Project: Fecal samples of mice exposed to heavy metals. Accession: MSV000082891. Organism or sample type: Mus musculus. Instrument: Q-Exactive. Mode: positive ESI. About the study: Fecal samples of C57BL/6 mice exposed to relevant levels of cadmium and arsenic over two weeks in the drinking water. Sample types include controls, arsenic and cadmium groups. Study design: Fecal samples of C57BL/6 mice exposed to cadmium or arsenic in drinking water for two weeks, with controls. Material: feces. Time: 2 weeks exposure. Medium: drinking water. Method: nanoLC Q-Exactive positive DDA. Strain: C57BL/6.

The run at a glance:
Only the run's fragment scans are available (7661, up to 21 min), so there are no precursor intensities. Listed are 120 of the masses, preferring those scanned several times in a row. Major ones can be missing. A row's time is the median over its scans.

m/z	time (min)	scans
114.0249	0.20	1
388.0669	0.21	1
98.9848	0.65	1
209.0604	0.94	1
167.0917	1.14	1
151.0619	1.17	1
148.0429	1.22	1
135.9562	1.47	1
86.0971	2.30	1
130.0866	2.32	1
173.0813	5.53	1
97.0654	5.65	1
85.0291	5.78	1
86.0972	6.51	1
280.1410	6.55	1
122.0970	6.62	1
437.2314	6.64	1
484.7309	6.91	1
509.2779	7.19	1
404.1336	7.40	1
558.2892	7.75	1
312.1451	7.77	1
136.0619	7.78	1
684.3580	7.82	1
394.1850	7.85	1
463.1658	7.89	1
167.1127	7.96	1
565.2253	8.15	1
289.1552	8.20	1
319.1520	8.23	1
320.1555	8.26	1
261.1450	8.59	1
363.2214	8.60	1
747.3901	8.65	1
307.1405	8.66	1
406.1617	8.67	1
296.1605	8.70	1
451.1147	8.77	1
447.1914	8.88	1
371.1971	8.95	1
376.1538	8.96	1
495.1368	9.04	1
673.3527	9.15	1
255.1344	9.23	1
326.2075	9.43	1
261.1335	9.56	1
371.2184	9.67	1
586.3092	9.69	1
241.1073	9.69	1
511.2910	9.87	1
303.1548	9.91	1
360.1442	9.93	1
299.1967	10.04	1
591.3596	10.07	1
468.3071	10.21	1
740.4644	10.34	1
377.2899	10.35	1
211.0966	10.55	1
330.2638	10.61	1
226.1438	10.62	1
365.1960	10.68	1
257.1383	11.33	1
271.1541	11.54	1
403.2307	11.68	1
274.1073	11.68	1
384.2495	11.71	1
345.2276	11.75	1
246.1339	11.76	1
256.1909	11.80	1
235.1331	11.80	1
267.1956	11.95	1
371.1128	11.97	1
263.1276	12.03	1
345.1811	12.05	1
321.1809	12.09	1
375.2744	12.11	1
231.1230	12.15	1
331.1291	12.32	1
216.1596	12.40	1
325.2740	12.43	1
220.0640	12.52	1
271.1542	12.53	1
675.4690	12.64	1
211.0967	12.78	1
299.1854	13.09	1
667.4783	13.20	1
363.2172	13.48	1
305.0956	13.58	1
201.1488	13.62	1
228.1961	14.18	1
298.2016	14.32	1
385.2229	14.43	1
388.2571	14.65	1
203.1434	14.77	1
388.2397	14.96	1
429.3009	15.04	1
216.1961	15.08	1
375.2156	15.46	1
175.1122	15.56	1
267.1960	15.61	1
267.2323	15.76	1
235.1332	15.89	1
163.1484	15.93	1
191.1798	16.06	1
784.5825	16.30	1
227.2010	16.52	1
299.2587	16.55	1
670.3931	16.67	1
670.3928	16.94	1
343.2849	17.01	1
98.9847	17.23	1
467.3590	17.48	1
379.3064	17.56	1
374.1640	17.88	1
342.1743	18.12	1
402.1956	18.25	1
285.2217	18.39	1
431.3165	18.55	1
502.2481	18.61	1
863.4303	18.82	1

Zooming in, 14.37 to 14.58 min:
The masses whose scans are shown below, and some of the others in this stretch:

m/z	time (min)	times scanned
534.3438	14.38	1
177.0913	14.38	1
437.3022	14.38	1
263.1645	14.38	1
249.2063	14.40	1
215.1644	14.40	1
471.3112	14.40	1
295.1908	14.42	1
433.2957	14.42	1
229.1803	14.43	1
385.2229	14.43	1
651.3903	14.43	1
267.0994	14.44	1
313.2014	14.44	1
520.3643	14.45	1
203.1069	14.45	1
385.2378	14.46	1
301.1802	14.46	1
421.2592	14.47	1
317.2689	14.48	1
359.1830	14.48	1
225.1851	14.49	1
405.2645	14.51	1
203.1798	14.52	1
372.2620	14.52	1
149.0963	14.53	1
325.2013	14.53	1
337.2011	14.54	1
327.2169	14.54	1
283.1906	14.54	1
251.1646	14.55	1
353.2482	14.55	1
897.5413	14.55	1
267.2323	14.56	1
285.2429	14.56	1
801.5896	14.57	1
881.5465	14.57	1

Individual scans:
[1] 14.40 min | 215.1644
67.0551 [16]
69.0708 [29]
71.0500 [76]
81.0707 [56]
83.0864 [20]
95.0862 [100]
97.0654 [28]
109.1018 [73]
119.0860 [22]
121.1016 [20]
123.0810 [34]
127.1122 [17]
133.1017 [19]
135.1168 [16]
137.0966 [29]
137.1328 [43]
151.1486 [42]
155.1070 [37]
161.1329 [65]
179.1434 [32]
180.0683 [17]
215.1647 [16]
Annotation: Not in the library, but it fragments like 3-Hydroxydecanoic acid (CCCCCCCC(O)CC(=O)O) offset by +26.0157 = +C2H2. That gives C12H22O3 ([M+H]+). Treat the relationship as a lead only.
Assigned peaks: 215.1647 precursor | 179.1434 C12H19O+ loss of 2 H2O | 161.1329 C12H17+ loss of 3 H2O | 137.1328 C10H17+ loss of C2H6O3 | 137.0966 C9H13O+ | 135.1168 C10H15+ | 133.1017 C10H13+ | 121.1016 C9H13+ | 119.0860 C9H11+ | 109.1018 C8H13+ | 97.0654 C6H9O+ | 95.0862 C7H11+ | 83.0864 C6H11+ | 81.0707 C6H9+ | 71.0500 C4H7O+ | 69.0708 C5H9+ | 67.0551 C5H7+

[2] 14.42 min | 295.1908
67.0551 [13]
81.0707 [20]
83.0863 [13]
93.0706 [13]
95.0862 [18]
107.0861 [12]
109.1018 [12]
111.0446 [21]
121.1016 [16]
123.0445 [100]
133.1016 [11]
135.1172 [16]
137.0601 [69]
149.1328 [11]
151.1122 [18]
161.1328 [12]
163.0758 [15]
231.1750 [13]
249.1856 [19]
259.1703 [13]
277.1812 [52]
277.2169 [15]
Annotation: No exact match. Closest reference: FA 18:2;O3 ([M+H-2H2O]+ 293.2111), shifted by +1.9793 (+O -CH2). That gives C17H27O4+. The scaffold is a hypothesis.
Assigned peaks: 277.1812 C17H25O3+ loss of H2O | 259.1703 C17H23O2+ loss of 2 H2O | 249.1856 C16H25O2+ loss of CH2O2 | 231.1750 C16H23O+ loss of CH2O2 + H2O | 161.1328 C12H17+ | 151.1122 C10H15O+ | 149.1328 C11H17+ | 137.0601 C8H9O2+ | 135.1172 C10H15+ | 133.1016 C10H13+ | 123.0445 C7H7O2+ | 121.1016 C9H13+ | 111.0446 C6H7O2+ | 109.1018 C8H13+ | 107.0861 C8H11+ | 95.0862 C7H11+ | 93.0706 C7H9+ | 83.0863 C6H11+ | 81.0707 C6H9+ | 67.0551 C5H7+

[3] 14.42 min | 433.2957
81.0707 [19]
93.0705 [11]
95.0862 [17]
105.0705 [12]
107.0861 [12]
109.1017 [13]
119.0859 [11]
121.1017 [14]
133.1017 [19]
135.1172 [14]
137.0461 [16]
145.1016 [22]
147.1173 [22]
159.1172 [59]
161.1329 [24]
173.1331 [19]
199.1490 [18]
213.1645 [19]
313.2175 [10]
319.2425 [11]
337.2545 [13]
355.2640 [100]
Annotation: Composition C26H41O5+; not identified further. Estimated probability 0.99. Class: Steroids and steroid derivatives.
Assigned peaks: 355.2640 C24H35O2+ loss of C2H6O3 | 337.2545 C24H33O+ | 319.2425 C24H31+ | 313.2175 C21H29O2+ | 213.1645 C16H21+ | 199.1490 C15H19+ | 173.1331 C13H17+ | 161.1329 C12H17+ | 159.1172 C12H15+ | 147.1173 C11H15+ | 145.1016 C11H13+ | 135.1172 C10H15+ | 133.1017 C10H13+ | 121.1017 C9H13+ | 119.0859 C9H11+ | 109.1017 C8H13+ | 107.0861 C8H11+ | 105.0705 C8H9+ | 95.0862 C7H11+ | 93.0705 C7H9+ | 81.0707 C6H9+

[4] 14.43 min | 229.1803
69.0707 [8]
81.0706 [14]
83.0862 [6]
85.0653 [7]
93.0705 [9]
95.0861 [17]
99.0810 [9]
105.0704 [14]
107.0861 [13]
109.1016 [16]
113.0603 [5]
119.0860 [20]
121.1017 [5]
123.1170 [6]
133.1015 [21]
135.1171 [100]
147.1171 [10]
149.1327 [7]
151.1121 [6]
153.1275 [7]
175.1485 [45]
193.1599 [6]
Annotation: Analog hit: 12-Hydroxy lauric acid | O=C(O)CCCCCCCCCCCO | [M+H]+ | delta +12.0000 | +C. That gives C13H24O3 ([M+H]+). The formula is firmer than the structure.
Assigned peaks: 193.1599 C13H21O+ loss of 2 H2O | 175.1485 C13H19+ loss of 3 H2O | 151.1121 C10H15O+ | 147.1171 C11H15+ | 135.1171 C10H15+ | 133.1015 C10H13+ | 123.1170 C9H15+ | 121.1017 C9H13+ | 119.0860 C9H11+ | 113.0603 C6H9O2+ | 109.1016 C8H13+ | 107.0861 C8H11+ | 105.0704 C8H9+ | 99.0810 C6H11O+ | 95.0861 C7H11+ | 93.0705 C7H9+ | 85.0653 C5H9O+ | 83.0862 C6H11+ | 81.0706 C6H9+ | 69.0707 C5H9+

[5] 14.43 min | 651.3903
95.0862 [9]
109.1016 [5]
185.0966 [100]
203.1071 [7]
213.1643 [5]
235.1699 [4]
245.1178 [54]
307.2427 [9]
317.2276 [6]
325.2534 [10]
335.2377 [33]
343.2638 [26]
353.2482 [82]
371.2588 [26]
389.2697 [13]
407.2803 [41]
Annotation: Ion formula probably C39H55O8+. Estimated probability 0.63.
Assigned peaks: 407.2803 C24H39O5+ | 389.2697 C24H37O4+ | 371.2588 C24H35O3+ | 353.2482 C24H33O2+ | 343.2638 C23H35O2+ | 335.2377 C24H31O+ | 325.2534 C23H33O+ | 317.2276 C24H29+ | 307.2427 C23H31+ | 245.1178 C15H17O3+ | 235.1699 C15H23O2+ | 213.1643 C16H21+ | 203.1071 C13H15O2+ | 185.0966 C13H13O+ | 109.1016 C8H13+ | 95.0862 C7H11+

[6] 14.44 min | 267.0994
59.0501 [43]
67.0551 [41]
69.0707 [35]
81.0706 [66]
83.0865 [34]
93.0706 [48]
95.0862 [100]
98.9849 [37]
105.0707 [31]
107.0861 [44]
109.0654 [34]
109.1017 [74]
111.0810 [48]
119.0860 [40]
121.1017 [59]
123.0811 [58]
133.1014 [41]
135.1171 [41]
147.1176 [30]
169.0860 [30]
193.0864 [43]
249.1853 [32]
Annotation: Small ions: 147.1176 C11H15+, 133.1014 C10H13+, 123.0811 C8H11O+, 121.1017 C9H13+, 119.0860 C9H11+, 111.0810 C7H11O+, 109.1017 C8H13+, 109.0654 C7H9O+, 107.0861 C8H11+, 105.0707 C8H9+, 95.0862 C7H11+, 93.0706 C7H9+, 83.0865 C6H11+, 81.0706 C6H9+, 69.0707 C5H9+, 67.0551 C5H7+, 59.0501 C3H7O+. Ranked ion formulas (unconfirmed): C10H20O6P+, score 0.49; C15H16NaO3+, score 0.09. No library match.

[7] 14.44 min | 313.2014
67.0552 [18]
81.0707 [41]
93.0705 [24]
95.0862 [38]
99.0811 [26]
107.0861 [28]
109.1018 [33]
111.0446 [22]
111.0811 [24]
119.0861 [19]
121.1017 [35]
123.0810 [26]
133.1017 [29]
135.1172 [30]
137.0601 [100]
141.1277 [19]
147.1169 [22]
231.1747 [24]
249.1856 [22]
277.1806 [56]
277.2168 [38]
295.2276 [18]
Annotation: Ion formula probably C17H29O5+. Estimated probability 0.80.
Assigned peaks: 277.1806 C17H25O3+ loss of 2 H2O | 249.1856 C16H25O2+ loss of CH2O2 + H2O | 231.1747 C16H23O+ | 147.1169 C11H15+ | 141.1277 C9H17O+ | 137.0601 C8H9O2+ | 135.1172 C10H15+ | 133.1017 C10H13+ | 123.0810 C8H11O+ | 121.1017 C9H13+ | 119.0861 C9H11+ | 111.0811 C7H11O+ | 111.0446 C6H7O2+ | 109.1018 C8H13+ | 107.0861 C8H11+ | 99.0811 C6H11O+ | 95.0862 C7H11+ | 93.0705 C7H9+ | 81.0707 C6H9+ | 67.0552 C5H7+

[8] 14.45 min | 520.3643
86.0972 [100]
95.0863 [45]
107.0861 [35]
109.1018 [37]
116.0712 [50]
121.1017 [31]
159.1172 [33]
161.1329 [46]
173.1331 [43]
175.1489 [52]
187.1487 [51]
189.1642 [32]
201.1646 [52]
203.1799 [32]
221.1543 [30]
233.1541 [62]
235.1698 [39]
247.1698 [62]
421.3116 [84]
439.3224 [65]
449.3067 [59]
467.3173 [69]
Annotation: Composition C30H50NO6+; not identified further. Estimated probability 1.00.
Assigned peaks: 467.3173 C30H43O4+ loss of 2 H2O + NH3 | 449.3067 C30H41O3+ | 439.3224 C29H43O3+ | 421.3116 C29H41O2+ | 247.1698 C16H23O2+ | 235.1698 C15H23O2+ | 233.1541 C15H21O2+ | 221.1543 C14H21O2+ | 203.1799 C15H23+ | 201.1646 C15H21+ | 189.1642 C14H21+ | 187.1487 C14H19+ | 175.1489 C13H19+ | 173.1331 C13H17+ | 161.1329 C12H17+ | 159.1172 C12H15+ | 121.1017 C9H13+ | 109.1018 C8H13+ | 107.0861 C8H11+ | 95.0863 C7H11+

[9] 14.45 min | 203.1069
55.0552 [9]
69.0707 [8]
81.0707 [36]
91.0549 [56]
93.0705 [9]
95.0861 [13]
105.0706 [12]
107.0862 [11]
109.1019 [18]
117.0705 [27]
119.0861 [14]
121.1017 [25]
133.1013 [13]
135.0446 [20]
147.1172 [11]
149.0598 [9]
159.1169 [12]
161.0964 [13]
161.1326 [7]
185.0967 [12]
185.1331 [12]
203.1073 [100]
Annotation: Composition C13H15O2+; not identified further. Estimated probability 0.99.
Assigned peaks: 203.1073 precursor | 185.0967 C13H13O+ loss of H2O | 161.0964 C11H13O+ loss of C2H2O | 159.1169 C12H15+ loss of CO2 | 149.0598 C9H9O2+ loss of C4H6 | 147.1172 C11H15+ loss of C2O2 | 135.0446 C8H7O2+ loss of C5H8 | 133.1013 C10H13+ loss of C3H2O2 | 121.1017 C9H13+ loss of C4H2O2 | 119.0861 C9H11+ loss of C4H4O2 | 117.0705 C9H9+ loss of C4H6O2 | 107.0862 C8H11+ loss of C5H4O2 | 105.0706 C8H9+ loss of C5H6O2 | 95.0861 C7H11+ | 93.0705 C7H9+ | 91.0549 C7H7+ | 81.0707 C6H9+ | 69.0707 C5H9+ | 55.0552 C4H7+

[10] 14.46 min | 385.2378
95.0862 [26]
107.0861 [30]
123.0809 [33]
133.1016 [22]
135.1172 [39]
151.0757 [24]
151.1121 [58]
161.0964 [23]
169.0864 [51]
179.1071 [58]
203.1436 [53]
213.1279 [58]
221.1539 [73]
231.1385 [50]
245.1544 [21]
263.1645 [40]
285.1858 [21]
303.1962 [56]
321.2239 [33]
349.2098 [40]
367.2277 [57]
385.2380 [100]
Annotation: Composition C24H33O4+; not identified further. Estimated probability 1.00.
Assigned peaks: 385.2380 precursor | 367.2277 C24H31O3+ loss of H2O | 321.2239 C23H29O+ loss of CH2O2 + H2O | 303.1962 C19H27O3+ loss of C5H6O | 285.1858 C19H25O2+ | 263.1645 C16H23O3+ | 245.1544 C16H21O2+ | 231.1385 C15H19O2+ | 221.1539 C14H21O2+ | 213.1279 C15H17O+ | 203.1436 C14H19O+ | 179.1071 C11H15O2+ | 169.0864 C9H13O3+ | 161.0964 C11H13O+ | 151.1121 C10H15O+ | 151.0757 C9H11O2+ | 135.1172 C10H15+ | 133.1016 C10H13+ | 123.0809 C8H11O+ | 107.0861 C8H11+ | 95.0862 C7H11+

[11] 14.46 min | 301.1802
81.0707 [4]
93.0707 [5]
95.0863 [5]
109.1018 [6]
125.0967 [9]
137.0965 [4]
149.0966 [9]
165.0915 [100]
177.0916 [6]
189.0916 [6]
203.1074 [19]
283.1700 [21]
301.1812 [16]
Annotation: Composition C19H25O3+; not identified further. Estimated probability 0.96.
Assigned peaks: 301.1812 precursor | 283.1700 C19H23O2+ loss of H2O | 203.1074 C13H15O2+ loss of C6H10O | 189.0916 C12H13O2+ | 177.0916 C11H13O2+ | 165.0915 C10H13O2+ | 149.0966 C10H13O+ | 137.0965 C9H13O+ | 125.0967 C8H13O+ | 109.1018 C8H13+ | 95.0863 C7H11+ | 93.0707 C7H9+ | 81.0707 C6H9+

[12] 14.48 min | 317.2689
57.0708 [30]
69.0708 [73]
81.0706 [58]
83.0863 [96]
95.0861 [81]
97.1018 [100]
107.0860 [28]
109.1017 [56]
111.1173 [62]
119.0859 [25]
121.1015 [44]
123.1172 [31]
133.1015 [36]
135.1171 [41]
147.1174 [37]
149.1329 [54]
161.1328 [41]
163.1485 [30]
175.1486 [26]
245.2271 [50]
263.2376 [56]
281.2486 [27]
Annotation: Ion C18H37O4+, likely [M+H]+ of C18H36O4; structure open. Estimated probability 0.98. Class: Fatty Acyls.
Assigned peaks: 281.2486 C18H33O2+ loss of 2 H2O | 263.2376 C18H31O+ loss of 3 H2O | 245.2271 C18H29+ | 163.1485 C12H19+ | 161.1328 C12H17+ | 149.1329 C11H17+ | 147.1174 C11H15+ | 135.1171 C10H15+ | 133.1015 C10H13+ | 123.1172 C9H15+ | 121.1015 C9H13+ | 119.0859 C9H11+ | 111.1173 C8H15+ | 109.1017 C8H13+ | 107.0860 C8H11+ | 97.1018 C7H13+ | 95.0861 C7H11+ | 83.0863 C6H11+ | 81.0706 C6H9+ | 69.0708 C5H9+ | 57.0708 C4H9+

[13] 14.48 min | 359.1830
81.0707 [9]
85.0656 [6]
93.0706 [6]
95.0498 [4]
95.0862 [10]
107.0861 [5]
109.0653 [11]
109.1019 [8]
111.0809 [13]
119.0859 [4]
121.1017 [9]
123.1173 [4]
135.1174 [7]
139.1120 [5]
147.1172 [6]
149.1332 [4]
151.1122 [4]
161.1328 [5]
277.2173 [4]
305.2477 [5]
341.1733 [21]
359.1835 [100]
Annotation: Ion C19H28NaO5+, likely [M+Na]+ of C19H28O5; structure open. Estimated probability 0.92.
Assigned peaks: 359.1835 precursor | 341.1733 C19H26NaO4+ loss of H2O | 161.1328 C12H17+ | 151.1122 C10H15O+ | 149.1332 C11H17+ | 147.1172 C11H15+ | 139.1120 C9H15O+ | 135.1174 C10H15+ | 123.1173 C9H15+ | 121.1017 C9H13+ | 119.0859 C9H11+ | 111.0809 C7H11O+ | 109.1019 C8H13+ | 109.0653 C7H9O+ | 107.0861 C8H11+ | 95.0862 C7H11+ | 95.0498 C6H7O+ | 93.0706 C7H9+ | 85.0656 C5H9O+ | 81.0707 C6H9+

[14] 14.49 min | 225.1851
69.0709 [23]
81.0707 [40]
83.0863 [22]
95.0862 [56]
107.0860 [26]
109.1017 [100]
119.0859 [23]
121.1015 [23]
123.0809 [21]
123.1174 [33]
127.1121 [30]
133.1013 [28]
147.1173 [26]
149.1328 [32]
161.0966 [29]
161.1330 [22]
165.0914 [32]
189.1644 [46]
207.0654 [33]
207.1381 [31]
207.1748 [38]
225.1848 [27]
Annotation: Composition C14H25O2+; not identified further. Estimated probability 1.00.
Assigned peaks: 225.1848 precursor | 207.1748 C14H23O+ loss of H2O | 189.1644 C14H21+ loss of 2 H2O | 161.1330 C12H17+ | 149.1328 C11H17+ loss of C3H8O2 | 147.1173 C11H15+ | 127.1121 C8H15O+ loss of C6H10O | 123.1174 C9H15+ | 123.0809 C8H11O+ | 121.1015 C9H13+ | 119.0859 C9H11+ | 109.1017 C8H13+ | 107.0860 C8H11+ | 95.0862 C7H11+ | 83.0863 C6H11+ | 81.0707 C6H9+ | 69.0709 C5H9+

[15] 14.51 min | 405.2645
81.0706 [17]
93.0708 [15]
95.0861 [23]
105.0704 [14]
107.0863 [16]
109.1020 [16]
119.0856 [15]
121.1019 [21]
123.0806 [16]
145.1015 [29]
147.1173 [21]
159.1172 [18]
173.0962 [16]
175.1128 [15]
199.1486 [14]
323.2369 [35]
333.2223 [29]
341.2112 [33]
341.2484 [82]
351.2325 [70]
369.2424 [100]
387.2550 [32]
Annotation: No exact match. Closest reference: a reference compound, CC(CCC(=O)O)C1CCC2C3C(=O)C(O)C4CC(O)CCC4(C)C3CCC12C ([M+H]+ 407.2792), shifted by -2.0157 (-H2). Formula C24H36O5, [M+H]+. The scaffold is a hypothesis.
Assigned peaks: 387.2550 C24H35O4+ loss of H2O | 369.2424 C24H33O3+ loss of 2 H2O | 351.2325 C24H31O2+ loss of 3 H2O | 341.2484 C23H33O2+ loss of CH2O2 + H2O | 333.2223 C24H29O+ | 199.1486 C15H19+ | 175.1128 C12H15O+ | 173.0962 C12H13O+ | 159.1172 C12H15+ | 147.1173 C11H15+ | 145.1015 C11H13+ | 123.0806 C8H11O+ | 121.1019 C9H13+ | 119.0856 C9H11+ | 109.1020 C8H13+ | 107.0863 C8H11+ | 105.0704 C8H9+ | 95.0861 C7H11+ | 93.0708 C7H9+ | 81.0706 C6H9+

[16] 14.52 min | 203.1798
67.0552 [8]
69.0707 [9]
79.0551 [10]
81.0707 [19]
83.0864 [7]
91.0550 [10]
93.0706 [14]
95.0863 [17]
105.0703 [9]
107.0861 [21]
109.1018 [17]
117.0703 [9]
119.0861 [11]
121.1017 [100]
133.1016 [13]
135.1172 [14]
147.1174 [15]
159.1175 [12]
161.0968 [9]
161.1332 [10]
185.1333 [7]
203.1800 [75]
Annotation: Composition C15H23+; not identified further. Estimated probability 1.00.
Assigned peaks: 203.1800 precursor | 161.1332 C12H17+ loss of C3H6 | 159.1175 C12H15+ loss of C3H8 | 147.1174 C11H15+ loss of C4H8 | 135.1172 C10H15+ loss of C5H8 | 133.1016 C10H13+ loss of C5H10 | 121.1017 C9H13+ loss of C6H10 | 119.0861 C9H11+ loss of C6H12 | 117.0703 C9H9+ loss of C6H14 | 109.1018 C8H13+ loss of C7H10 | 107.0861 C8H11+ loss of C7H12 | 105.0703 C8H9+ loss of C7H14 | 95.0863 C7H11+ | 93.0706 C7H9+ | 91.0550 C7H7+ | 83.0864 C6H11+ | 81.0707 C6H9+ | 79.0551 C6H7+ | 69.0707 C5H9+ | 67.0552 C5H7+

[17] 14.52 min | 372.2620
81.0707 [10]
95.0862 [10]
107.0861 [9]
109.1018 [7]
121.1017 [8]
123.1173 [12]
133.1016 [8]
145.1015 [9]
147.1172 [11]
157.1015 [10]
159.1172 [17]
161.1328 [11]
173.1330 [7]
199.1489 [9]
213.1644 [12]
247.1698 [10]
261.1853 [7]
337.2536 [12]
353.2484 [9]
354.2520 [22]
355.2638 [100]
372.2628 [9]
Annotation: Ion formula probably C24H35O3+. The selected precursor is its M+1 isotope peak.

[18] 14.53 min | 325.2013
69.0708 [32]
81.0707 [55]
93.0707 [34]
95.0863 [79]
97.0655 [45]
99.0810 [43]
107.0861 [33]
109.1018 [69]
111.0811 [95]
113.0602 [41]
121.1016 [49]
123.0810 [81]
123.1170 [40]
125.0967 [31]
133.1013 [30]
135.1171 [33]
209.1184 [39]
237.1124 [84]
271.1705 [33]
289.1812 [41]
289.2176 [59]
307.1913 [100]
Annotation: Composition C18H29O5+; not identified further. Estimated probability 0.93.
Assigned peaks: 307.1913 C18H27O4+ loss of H2O | 289.1812 C18H25O3+ loss of 2 H2O | 271.1705 C18H23O2+ loss of 3 H2O | 237.1124 C13H17O4+ loss of C5H12O | 209.1184 C12H17O3+ | 135.1171 C10H15+ | 133.1013 C10H13+ | 125.0967 C8H13O+ | 123.1170 C9H15+ | 123.0810 C8H11O+ | 121.1016 C9H13+ | 113.0602 C6H9O2+ | 111.0811 C7H11O+ | 109.1018 C8H13+ | 107.0861 C8H11+ | 99.0810 C6H11O+ | 97.0655 C6H9O+ | 95.0863 C7H11+ | 93.0707 C7H9+ | 81.0707 C6H9+ | 69.0708 C5H9+

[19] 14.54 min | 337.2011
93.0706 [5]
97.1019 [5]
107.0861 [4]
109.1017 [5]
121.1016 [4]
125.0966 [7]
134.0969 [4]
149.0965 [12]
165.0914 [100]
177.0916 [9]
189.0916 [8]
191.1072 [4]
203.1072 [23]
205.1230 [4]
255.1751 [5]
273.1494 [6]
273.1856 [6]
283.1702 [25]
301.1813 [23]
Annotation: Composition C19H29O5+; not identified further. Estimated probability 0.99.
Assigned peaks: 301.1813 C19H25O3+ loss of 2 H2O | 283.1702 C19H23O2+ loss of 3 H2O | 273.1856 C18H25O2+ loss of CH2O2 + H2O | 273.1494 C17H21O3+ | 255.1751 C18H23O+ | 205.1230 C13H17O2+ | 203.1072 C13H15O2+ | 191.1072 C12H15O2+ | 189.0916 C12H13O2+ | 177.0916 C11H13O2+ | 165.0914 C10H13O2+ | 149.0965 C10H13O+ | 125.0966 C8H13O+ | 121.1016 C9H13+ | 109.1017 C8H13+ | 107.0861 C8H11+ | 97.1019 C7H13+ | 93.0706 C7H9+

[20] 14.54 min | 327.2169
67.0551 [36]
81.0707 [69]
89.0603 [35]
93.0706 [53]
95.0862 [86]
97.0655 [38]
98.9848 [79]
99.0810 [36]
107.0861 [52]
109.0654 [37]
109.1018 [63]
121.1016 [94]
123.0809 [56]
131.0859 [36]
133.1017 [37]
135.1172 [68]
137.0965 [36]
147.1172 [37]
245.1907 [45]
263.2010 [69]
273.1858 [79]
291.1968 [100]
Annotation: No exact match. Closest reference: FA 18:2;O3 ([M+H-H2O]+ 311.2217), shifted by +15.9949 (+O). That gives C18H31O5+. The scaffold is a hypothesis.
Assigned peaks: 291.1968 C18H27O3+ loss of 2 H2O | 273.1858 C18H25O2+ loss of 3 H2O | 245.1907 C17H25O+ | 147.1172 C11H15+ | 137.0965 C9H13O+ | 135.1172 C10H15+ | 133.1017 C10H13+ | 131.0859 C10H11+ | 123.0809 C8H11O+ | 121.1016 C9H13+ | 109.1018 C8H13+ | 109.0654 C7H9O+ | 107.0861 C8H11+ | 99.0810 C6H11O+ | 97.0655 C6H9O+ | 95.0862 C7H11+ | 93.0706 C7H9+ | 81.0707 C6H9+ | 67.0551 C5H7+

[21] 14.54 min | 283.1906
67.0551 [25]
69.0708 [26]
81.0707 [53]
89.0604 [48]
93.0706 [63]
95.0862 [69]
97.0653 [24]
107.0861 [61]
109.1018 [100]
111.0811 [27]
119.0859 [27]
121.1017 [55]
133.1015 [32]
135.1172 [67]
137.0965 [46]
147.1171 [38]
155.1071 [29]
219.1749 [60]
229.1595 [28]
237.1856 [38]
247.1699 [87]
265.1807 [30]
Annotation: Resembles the [M+H-H2O]+ spectrum of FA 18:2;O3 (m/z 311.2217); the precursor differs by -C2H4. That gives C16H27O4+. The scaffold is a hypothesis.
Assigned peaks: 265.1807 C16H25O3+ loss of H2O | 247.1699 C16H23O2+ loss of 2 H2O | 229.1595 C16H21O+ loss of 3 H2O | 147.1171 C11H15+ | 137.0965 C9H13O+ | 135.1172 C10H15+ | 133.1015 C10H13+ | 121.1017 C9H13+ | 119.0859 C9H11+ | 111.0811 C7H11O+ | 109.1018 C8H13+ | 107.0861 C8H11+ | 97.0653 C6H9O+ | 95.0862 C7H11+ | 93.0706 C7H9+ | 81.0707 C6H9+ | 69.0708 C5H9+ | 67.0551 C5H7+

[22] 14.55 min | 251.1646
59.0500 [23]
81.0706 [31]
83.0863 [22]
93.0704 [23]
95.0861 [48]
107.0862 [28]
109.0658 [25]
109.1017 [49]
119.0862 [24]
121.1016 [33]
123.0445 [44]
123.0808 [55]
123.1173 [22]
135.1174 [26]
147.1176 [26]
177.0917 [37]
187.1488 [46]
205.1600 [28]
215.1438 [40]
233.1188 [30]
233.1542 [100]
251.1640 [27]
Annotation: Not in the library, but it fragments like Walleminone (C=C1CC(O)C(O)C(C)C(=O)CC2C1CC2(C)C) offset by -2.0157 = -H2. Formula C15H22O3, [M+H]+. Treat the relationship as a lead only.
Assigned peaks: 251.1640 precursor | 233.1542 C15H21O2+ loss of H2O | 215.1438 C15H19O+ loss of 2 H2O | 187.1488 C14H19+ loss of CH2O2 + H2O | 177.0917 C11H13O2+ loss of C4H10O | 147.1176 C11H15+ | 135.1174 C10H15+ | 123.1173 C9H15+ | 123.0808 C8H11O+ | 123.0445 C7H7O2+ | 121.1016 C9H13+ | 119.0862 C9H11+ | 109.1017 C8H13+ | 109.0658 C7H9O+ | 107.0862 C8H11+ | 95.0861 C7H11+ | 93.0704 C7H9+ | 83.0863 C6H11+ | 81.0706 C6H9+

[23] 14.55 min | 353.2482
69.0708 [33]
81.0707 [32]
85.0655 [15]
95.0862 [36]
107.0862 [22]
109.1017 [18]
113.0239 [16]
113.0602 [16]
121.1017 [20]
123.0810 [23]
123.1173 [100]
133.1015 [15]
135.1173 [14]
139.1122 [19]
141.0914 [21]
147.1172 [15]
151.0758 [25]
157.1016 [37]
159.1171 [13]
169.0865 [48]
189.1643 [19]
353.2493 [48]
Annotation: Composition C24H33O2+; not identified further. This scan alone may not settle the call. Estimated probability 0.95.
Assigned peaks: 353.2493 precursor | 189.1643 C14H21+ | 159.1171 C12H15+ | 157.1016 C12H13+ | 151.0758 C9H11O2+ | 147.1172 C11H15+ | 141.0914 C8H13O2+ | 139.1122 C9H15O+ | 135.1173 C10H15+ | 133.1015 C10H13+ | 123.1173 C9H15+ | 123.0810 C8H11O+ | 121.1017 C9H13+ | 113.0602 C6H9O2+ | 109.1017 C8H13+ | 107.0862 C8H11+ | 95.0862 C7H11+ | 85.0655 C5H9O+ | 81.0707 C6H9+ | 69.0708 C5H9+

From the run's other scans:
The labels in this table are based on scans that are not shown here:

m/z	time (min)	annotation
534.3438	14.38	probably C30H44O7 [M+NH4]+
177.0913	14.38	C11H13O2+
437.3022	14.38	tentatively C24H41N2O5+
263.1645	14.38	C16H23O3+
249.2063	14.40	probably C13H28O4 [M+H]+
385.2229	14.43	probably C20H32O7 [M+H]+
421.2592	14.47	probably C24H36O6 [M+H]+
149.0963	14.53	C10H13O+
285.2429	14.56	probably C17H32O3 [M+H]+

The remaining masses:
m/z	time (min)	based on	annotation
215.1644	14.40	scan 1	probably C12H22O3 [M+H]+
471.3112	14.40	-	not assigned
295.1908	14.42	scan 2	C17H27O4+
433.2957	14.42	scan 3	C26H41O5+
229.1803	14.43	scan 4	probably C13H24O3 [M+H]+
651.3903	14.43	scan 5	tentatively C39H55O8+
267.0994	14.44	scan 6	not assigned
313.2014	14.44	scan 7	tentatively C17H29O5+
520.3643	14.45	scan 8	C30H50NO6+
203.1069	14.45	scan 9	C13H15O2+
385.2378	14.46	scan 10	C24H33O4+
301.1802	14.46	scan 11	C19H25O3+
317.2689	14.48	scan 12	probably C18H36O4 [M+H]+
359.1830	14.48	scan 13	probably C19H28O5 [M+Na]+
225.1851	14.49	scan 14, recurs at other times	C14H25O2+ (perhaps background, or a peak's tail)
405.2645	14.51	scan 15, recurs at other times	probably C24H36O5 [M+H]+ (perhaps background, or a peak's tail)
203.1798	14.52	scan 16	C15H23+
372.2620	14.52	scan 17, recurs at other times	perhaps an isotope peak of C24H35O3+ (perhaps background, or a peak's tail)
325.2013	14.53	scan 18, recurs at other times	C18H29O5+ (perhaps background, or a peak's tail)
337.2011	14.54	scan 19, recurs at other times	C19H29O5+ (perhaps background, or a peak's tail)
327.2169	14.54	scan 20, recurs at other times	C18H31O5+ (perhaps background, or a peak's tail)
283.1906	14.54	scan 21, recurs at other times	C16H27O4+ (perhaps background, or a peak's tail)
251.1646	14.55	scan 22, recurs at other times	probably C15H22O3 [M+H]+ (perhaps background, or a peak's tail)
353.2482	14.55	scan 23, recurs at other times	probably C24H33O2+ (perhaps background, or a peak's tail)
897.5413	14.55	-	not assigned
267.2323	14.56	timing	probably [M+H-H2O]+ of the molecule that gives 285.2429 (C17H32O3)
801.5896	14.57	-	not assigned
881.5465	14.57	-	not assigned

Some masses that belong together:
- At 14.56 min, 2 masses probably come from one molecule, C17H32O3: 285.2429 [M+H]+ and 267.2323 [M+H-H2O]+.